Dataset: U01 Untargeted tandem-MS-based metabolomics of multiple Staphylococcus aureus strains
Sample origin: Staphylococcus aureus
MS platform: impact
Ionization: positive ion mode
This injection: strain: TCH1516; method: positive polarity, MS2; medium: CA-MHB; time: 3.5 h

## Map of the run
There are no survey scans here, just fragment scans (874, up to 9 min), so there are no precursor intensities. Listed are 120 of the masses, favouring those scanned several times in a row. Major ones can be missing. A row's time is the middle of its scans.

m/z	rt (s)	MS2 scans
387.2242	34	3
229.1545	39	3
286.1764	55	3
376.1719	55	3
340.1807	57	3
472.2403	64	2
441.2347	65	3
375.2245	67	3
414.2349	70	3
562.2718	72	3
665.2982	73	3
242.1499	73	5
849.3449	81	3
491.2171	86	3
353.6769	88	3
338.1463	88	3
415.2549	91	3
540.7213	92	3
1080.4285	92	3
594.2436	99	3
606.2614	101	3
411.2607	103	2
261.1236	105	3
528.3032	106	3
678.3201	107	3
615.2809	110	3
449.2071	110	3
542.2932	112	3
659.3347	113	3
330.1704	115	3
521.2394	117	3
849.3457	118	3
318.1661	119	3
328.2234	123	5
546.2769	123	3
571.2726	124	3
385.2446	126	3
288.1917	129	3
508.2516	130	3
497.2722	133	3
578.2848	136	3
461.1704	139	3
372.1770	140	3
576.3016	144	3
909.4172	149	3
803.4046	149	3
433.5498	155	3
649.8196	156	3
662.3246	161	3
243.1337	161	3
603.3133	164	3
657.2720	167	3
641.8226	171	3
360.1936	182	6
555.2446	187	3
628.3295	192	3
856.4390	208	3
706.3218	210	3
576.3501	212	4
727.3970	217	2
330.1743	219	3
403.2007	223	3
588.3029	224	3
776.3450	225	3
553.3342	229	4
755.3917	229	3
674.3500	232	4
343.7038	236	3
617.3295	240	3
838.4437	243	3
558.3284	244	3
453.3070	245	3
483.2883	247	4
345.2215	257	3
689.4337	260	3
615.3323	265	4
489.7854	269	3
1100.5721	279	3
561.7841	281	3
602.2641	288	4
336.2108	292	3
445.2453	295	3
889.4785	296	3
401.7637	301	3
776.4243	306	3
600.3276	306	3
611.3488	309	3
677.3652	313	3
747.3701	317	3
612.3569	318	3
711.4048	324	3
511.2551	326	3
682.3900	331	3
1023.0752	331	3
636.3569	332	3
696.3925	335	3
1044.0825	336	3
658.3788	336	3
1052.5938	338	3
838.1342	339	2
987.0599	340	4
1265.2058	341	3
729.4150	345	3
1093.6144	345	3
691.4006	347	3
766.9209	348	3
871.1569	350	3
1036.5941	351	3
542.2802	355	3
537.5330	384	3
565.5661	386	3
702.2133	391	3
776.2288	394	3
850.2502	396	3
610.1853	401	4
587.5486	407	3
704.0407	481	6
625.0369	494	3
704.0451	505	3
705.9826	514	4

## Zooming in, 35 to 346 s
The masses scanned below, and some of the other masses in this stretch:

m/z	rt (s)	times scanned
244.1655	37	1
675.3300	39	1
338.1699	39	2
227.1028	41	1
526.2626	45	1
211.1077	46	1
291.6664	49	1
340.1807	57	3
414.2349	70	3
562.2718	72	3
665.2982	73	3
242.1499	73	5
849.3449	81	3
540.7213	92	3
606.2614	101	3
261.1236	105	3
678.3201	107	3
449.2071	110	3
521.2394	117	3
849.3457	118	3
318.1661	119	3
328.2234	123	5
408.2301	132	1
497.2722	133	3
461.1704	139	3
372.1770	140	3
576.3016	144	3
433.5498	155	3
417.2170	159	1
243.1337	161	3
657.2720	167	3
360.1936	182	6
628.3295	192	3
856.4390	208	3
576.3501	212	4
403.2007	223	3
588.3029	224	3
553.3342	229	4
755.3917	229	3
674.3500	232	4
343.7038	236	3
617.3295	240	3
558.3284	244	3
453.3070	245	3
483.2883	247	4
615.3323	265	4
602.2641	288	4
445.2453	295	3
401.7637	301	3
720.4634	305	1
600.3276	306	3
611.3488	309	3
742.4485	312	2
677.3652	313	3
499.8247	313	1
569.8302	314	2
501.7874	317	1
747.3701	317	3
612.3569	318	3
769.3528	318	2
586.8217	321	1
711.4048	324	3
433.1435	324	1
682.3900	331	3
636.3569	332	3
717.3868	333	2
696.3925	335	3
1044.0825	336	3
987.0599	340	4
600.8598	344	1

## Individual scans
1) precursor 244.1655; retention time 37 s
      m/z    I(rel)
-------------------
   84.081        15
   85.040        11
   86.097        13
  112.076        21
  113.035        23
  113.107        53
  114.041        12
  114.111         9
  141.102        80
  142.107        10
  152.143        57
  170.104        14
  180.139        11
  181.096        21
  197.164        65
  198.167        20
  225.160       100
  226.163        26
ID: Fragments with one fitting formula: 152.143 C10H18N+, 113.107 C6H13N2+, 112.076 C6H10NO+, 86.097 C5H12N+, 84.081 C5H10N+.

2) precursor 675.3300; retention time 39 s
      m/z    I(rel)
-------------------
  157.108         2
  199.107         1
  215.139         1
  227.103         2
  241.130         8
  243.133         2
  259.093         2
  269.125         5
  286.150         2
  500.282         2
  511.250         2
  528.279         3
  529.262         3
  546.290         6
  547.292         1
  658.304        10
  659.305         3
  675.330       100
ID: Mass differences fit NH3 to 658.304, C5H7NO3 to 546.290. Fragments: 658.304 C27H44N7O12+, 215.139 C10H19N2O3+, 199.107 C9H15N2O3+, 157.108 C6H13N4O+. C27H47N8O12+; most likely C27H46N8O12 as [M+H]+. No structure assigned. Likely class: Polypeptides.
Chance of each structure for C27H46N8O12 [M+H]+:
- 0.16 CC(C)CC(NC(=O)C(CCC(=O)O)NC(=O)C(N)CCCN=C(N)N)C(=O)NC(CCC(=O)O)C(=O)NC(CCC(=O)O)C(=O)O
- 0.05 CCC(C)C(NC(=O)C(CCC(=O)O)NC(=O)C(N)CCCNC(=N)N)C(=O)NC(CCC(=O)O)C(=O)NC(CCC(=O)O)C(=O)O (in silico)
- 0.79 not listed

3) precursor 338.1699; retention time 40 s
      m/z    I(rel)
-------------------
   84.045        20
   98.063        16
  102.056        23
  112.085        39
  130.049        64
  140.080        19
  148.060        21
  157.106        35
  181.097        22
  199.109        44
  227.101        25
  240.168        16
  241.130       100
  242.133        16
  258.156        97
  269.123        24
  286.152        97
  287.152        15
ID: Fragments with one fitting formula: 130.049 C5H8NO3+, 102.056 C4H8NO2+, 84.045 C4H6NO+. Possible markers: 84.045 (glutamate or glutamine fragment). Candidate ion formulas, none certain: C16H24N3O5+ 0.16.

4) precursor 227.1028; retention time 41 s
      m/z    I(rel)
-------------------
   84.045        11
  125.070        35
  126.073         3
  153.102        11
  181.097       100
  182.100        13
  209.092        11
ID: Mass differences fit H2O to 209.092, CH2O2 to 181.097, C2H2O3 to 153.102. Assigned product ions: 209.092 C10H13N2O3+, 181.097 C9H13N2O2+, 125.070 C6H9N2O+. [M+H]+ of C10H14N2O4; a weak lead is Cyclo(Pro-Glu), O=C(O)CCC1NC(=O)C2CCCN2C1=O or something close to it. Likely class: Carboxylic acids and derivatives.

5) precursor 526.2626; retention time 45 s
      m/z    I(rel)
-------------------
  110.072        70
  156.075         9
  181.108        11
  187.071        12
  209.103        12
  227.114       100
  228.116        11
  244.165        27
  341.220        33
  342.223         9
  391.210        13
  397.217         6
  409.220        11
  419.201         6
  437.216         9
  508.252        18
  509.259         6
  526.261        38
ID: Mass differences fit H2O to 508.252. [M+H]+ of C22H35N7O8; a weak lead is CC(C)CC(NC(=O)CNC(=O)C(N)CCC(=O)O)C(=O)NC(Cc1cnc[nH]1)C(=O)NC(C)C(=O)O or something close to it. Likely class: Polypeptides.
Chance of each structure for C22H35N7O8 [M+H]+:
- 0.24 CC(C)CC(NC(=O)CNC(=O)C(N)CCC(=O)O)C(=O)NC(Cc1cnc[nH]1)C(=O)NC(C)C(=O)O
- 0.03 CCC(C)C(NC(=O)CNC(=O)C(N)CCC(=O)O)C(=O)NC(Cc1cnc[nH]1)C(=O)NC(C)C(=O)O (in silico)
- 0.73 not listed

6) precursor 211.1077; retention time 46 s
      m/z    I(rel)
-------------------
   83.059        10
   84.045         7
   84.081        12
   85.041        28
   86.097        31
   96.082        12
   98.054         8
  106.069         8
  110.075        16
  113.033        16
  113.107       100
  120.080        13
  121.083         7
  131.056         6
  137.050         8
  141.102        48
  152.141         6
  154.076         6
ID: Peaks explained: 141.102 C7H13N2O+, 113.107 C6H13N2+, 113.033 C4H5N2O2+, 86.097 C5H12N+. C10H15N2O3+; most likely C10H14N2O3 as [M+H]+. No structure assigned.

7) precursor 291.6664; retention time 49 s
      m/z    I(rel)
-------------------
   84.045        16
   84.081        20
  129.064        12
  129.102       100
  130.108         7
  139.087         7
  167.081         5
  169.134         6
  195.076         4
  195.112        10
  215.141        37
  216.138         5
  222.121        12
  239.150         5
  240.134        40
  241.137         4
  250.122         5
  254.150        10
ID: Fragments with one fitting formula: 84.081 C5H10N+, 84.045 C4H6NO+. Possible markers: 84.081 (lysine or pipecolate immonium), 84.045 (glutamate or glutamine fragment).

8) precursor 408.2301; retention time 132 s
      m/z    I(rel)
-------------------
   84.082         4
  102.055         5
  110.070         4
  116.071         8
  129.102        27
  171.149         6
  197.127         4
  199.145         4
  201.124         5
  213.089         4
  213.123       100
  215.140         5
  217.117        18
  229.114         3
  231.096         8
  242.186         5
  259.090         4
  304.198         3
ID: Fragments with one fitting formula: 116.071 C5H10NO2+, 102.055 C4H8NO2+.

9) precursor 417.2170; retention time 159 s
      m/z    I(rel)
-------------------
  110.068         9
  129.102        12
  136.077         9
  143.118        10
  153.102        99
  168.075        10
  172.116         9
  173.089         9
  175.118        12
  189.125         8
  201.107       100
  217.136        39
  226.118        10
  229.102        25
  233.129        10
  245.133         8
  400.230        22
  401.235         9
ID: Peaks explained: 229.102 C15H17S+, 217.136 C10H21N2OS+, 153.102 C8H13N2O+, 129.102 C6H13N2O+. C18H33N4O5S+; most likely C18H32N4O5S as [M+H]+. No structure assigned.

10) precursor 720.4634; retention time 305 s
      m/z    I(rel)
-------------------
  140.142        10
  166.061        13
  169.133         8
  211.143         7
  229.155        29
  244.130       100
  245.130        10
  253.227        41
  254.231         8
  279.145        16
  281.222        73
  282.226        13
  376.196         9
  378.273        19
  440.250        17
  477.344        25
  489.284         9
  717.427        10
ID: Fragments with one fitting formula: 140.142 C9H18N+.

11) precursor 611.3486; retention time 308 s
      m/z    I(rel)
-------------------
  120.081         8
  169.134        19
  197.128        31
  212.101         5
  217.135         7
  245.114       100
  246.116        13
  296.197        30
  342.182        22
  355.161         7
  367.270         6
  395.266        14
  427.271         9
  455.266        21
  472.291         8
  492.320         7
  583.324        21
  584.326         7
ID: Fragments with one fitting formula: 169.134 C9H17N2O+, 120.081 C8H10N+.

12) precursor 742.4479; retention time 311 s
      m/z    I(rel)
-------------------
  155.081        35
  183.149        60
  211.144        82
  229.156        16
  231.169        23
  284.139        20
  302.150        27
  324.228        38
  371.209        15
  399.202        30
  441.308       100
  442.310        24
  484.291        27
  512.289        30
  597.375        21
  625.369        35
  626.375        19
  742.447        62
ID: Assigned product ions: 211.144 C11H19N2O2+, 183.149 C10H19N2O+. [M+H]+ of C38H59N7O8; a weak lead is CCC(C)C(NC(=O)C(NC(=O)C1CCCN1C(=O)C(Cc1ccccc1)NC(=O)C1CCCN1C(=O)CN)C(C)CC)C(=O)NC(C(=O)O)C(C)C or something close to it. Likely class: Polypeptides.
Chance of each structure for C38H59N7O8 [M+H]+:
- 0.42 CCC(C)C(NC(=O)C(NC(=O)C1CCCN1C(=O)C(Cc1ccccc1)NC(=O)C1CCCN1C(=O)CN)C(C)CC)C(=O)NC(C(=O)O)C(C)C
- 0.12 CCC(C)C(NC(=O)C1CCCN1C(=O)C(Cc1ccccc1)NC(=O)C1CCCN1C(=O)CN)C(=O)NC(CC(C)C)C(=O)NC(C(=O)O)C(C)C
- 0.46 not listed

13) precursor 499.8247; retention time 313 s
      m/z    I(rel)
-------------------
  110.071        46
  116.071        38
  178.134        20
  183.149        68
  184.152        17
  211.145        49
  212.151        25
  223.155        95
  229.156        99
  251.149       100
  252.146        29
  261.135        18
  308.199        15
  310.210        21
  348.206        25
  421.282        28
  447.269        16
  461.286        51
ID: Fragments with one fitting formula: 116.071 C5H10NO2+.

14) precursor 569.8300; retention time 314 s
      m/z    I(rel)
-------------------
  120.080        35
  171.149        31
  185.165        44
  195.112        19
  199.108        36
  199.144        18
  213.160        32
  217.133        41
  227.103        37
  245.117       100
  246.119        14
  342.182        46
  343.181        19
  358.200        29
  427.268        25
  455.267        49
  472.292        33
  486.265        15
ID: Fragments with one fitting formula: 120.080 C8H10N+. Possible markers: 120.080 (phenylalanine immonium).

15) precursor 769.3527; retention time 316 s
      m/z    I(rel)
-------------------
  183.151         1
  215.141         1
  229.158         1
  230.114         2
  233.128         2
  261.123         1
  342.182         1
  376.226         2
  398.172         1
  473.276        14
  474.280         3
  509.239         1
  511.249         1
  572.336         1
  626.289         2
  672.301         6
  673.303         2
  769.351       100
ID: C39H50N6NaO9+; most likely C39H50N6O9 as [M+Na]+. No structure assigned. Likely class: Polypeptides. Another ion of the same compound would help confirm this.

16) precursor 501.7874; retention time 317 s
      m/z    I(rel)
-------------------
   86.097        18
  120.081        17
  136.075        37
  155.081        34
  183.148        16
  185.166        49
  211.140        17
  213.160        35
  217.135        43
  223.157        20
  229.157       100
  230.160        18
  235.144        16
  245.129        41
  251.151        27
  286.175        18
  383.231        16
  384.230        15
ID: Fragments with one fitting formula: 120.081 C8H10N+, 86.097 C5H12N+. Possible markers: 120.081 (phenylalanine immonium), 86.097 (leucine or isoleucine immonium).

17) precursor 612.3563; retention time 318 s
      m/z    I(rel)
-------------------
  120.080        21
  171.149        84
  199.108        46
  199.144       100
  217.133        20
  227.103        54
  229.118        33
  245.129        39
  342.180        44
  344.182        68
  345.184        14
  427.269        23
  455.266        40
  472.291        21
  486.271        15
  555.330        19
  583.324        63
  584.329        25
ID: Fragments with one fitting formula: 120.080 C8H10N+. Possible markers: 120.080 (phenylalanine immonium).

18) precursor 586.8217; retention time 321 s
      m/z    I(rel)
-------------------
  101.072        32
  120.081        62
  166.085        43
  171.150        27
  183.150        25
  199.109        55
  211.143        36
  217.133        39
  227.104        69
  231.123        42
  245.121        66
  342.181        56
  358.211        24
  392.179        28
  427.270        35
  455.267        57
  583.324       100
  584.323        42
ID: Fragments with one fitting formula: 120.081 C8H10N+. Possible markers: 120.081 (phenylalanine immonium).

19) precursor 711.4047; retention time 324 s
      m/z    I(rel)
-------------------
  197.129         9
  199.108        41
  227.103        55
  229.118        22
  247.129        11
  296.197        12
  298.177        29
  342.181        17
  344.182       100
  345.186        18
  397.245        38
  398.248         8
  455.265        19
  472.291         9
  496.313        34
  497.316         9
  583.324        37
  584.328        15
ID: Unassigned.

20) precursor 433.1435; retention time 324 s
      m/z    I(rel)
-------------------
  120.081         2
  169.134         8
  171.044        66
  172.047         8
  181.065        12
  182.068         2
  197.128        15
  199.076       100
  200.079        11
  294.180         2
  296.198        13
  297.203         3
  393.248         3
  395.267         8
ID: Peaks explained: 199.076 C13H11O2+, 197.128 C10H17N2O2+, 169.134 C9H17N2O+. [M+H]+ of C21H24N2O6S; best candidate, uncertain: CCOc1ccc2ccccc2c1C(=O)NC(C(=O)O)C1NC(C(=O)O)C(C)(C)S1.
Chance of each structure for C21H24N2O6S [M+H]+:
- 0.52 CCOc1ccc2ccccc2c1C(=O)NC(C(=O)O)C1NC(C(=O)O)C(C)(C)S1
- 0.48 not listed

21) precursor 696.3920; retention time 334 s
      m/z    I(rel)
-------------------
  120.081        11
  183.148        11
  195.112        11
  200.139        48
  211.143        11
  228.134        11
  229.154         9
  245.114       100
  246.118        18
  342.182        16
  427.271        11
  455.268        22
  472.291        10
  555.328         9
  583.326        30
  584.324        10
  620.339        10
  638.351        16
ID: Fragments with one fitting formula: 120.081 C8H10N+.

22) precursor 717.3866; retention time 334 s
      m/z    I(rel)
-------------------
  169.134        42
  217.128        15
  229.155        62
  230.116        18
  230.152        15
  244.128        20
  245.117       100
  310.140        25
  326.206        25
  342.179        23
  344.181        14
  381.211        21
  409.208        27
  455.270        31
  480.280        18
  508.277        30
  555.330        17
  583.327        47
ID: Mass differences fit C6H10O5 to 555.330.

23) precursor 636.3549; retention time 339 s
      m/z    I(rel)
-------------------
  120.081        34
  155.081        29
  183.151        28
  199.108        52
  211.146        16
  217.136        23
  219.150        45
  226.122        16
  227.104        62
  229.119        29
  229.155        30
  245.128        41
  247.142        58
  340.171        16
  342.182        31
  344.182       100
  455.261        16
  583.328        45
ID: Fragments with one fitting formula: 120.081 C8H10N+. Possible markers: 120.081 (phenylalanine immonium).

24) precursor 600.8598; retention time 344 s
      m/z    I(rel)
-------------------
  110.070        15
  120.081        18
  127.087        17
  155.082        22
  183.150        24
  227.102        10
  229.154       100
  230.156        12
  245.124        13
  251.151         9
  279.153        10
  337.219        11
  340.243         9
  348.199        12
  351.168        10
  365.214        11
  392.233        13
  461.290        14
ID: Fragments with one fitting formula: 127.087 C6H11N2O+, 120.081 C8H10N+. Possible markers: 120.081 (phenylalanine immonium).

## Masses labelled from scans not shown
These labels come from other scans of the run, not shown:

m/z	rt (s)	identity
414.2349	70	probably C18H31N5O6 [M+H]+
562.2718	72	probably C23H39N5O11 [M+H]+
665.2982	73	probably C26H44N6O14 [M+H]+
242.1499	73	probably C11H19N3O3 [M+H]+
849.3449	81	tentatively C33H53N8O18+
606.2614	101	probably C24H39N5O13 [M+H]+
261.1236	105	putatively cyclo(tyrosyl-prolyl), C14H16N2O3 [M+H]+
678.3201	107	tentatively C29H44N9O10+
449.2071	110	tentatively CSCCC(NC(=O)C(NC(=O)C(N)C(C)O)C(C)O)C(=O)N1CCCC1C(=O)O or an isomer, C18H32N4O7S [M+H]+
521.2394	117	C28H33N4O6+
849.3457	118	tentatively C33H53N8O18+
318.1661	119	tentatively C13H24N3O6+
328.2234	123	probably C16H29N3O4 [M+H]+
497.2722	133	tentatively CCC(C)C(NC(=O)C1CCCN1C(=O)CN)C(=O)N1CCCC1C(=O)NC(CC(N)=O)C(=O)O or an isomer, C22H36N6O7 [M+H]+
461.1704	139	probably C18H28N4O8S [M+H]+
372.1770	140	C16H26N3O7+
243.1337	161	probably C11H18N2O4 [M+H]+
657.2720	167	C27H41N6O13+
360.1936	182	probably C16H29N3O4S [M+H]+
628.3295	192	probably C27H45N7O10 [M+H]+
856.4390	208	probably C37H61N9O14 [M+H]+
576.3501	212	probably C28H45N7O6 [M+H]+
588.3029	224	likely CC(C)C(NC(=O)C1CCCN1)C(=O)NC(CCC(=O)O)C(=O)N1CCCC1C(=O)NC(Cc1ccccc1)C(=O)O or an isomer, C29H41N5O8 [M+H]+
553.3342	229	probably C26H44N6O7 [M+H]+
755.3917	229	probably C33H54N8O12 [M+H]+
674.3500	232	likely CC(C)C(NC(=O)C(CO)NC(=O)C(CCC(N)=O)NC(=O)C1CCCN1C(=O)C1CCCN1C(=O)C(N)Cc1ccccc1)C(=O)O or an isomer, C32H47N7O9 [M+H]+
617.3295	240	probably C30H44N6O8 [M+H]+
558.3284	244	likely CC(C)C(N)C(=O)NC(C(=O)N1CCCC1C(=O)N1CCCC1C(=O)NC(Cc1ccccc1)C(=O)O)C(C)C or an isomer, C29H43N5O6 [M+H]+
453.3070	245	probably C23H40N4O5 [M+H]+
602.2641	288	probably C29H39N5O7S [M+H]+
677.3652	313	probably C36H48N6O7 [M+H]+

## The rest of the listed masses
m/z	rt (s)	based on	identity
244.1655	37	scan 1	not assigned
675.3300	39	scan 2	probably C27H46N8O12 [M+H]+
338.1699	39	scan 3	not assigned
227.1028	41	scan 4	tentatively Cyclo(Pro-Glu) or an isomer, C10H14N2O4 [M+H]+
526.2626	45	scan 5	tentatively CC(C)CC(NC(=O)CNC(=O)C(N)CCC(=O)O)C(=O)NC(Cc1cnc[nH]1)C(=O)NC(C)C(=O)O or an isomer, C22H35N7O8 [M+H]+
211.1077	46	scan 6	probably C10H14N2O3 [M+H]+
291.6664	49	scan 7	not assigned
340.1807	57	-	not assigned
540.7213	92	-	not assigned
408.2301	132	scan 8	not assigned
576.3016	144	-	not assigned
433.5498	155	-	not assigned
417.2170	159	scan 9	probably C18H32N4O5S [M+H]+
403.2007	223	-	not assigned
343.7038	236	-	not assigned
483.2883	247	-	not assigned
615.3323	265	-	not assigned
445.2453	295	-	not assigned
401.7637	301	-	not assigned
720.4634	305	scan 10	not assigned
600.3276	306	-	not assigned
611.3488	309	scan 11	not assigned
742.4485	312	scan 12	tentatively CCC(C)C(NC(=O)C(NC(=O)C1CCCN1C(=O)C(Cc1ccccc1)NC(=O)C1CCCN1C(=O)CN)C(C)CC)C(=O)NC(C(=O)O)C(C)C or an isomer, C38H59N7O8 [M+H]+
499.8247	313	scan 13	not assigned
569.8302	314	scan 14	not assigned
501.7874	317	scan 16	not assigned
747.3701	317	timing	probably [M+H]+ of the molecule that gives 769.3528 (C39H50N6O9)
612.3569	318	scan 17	not assigned
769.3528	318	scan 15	probably C39H50N6O9 [M+Na]+
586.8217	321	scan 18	not assigned
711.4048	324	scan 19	not assigned
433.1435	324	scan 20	tentatively CCOc1ccc2ccccc2c1C(=O)NC(C(=O)O)C1NC(C(=O)O)C(C)(C)S1, C21H24N2O6S [M+H]+
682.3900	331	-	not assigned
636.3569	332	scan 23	not assigned
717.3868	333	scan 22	not assigned
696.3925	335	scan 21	not assigned
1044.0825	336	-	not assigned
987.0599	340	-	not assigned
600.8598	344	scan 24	not assigned

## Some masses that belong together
- At 318 s, 2 masses probably come from one molecule, C39H50N6O9: 769.3528 [M+Na]+ and 747.3701 [M+H]+.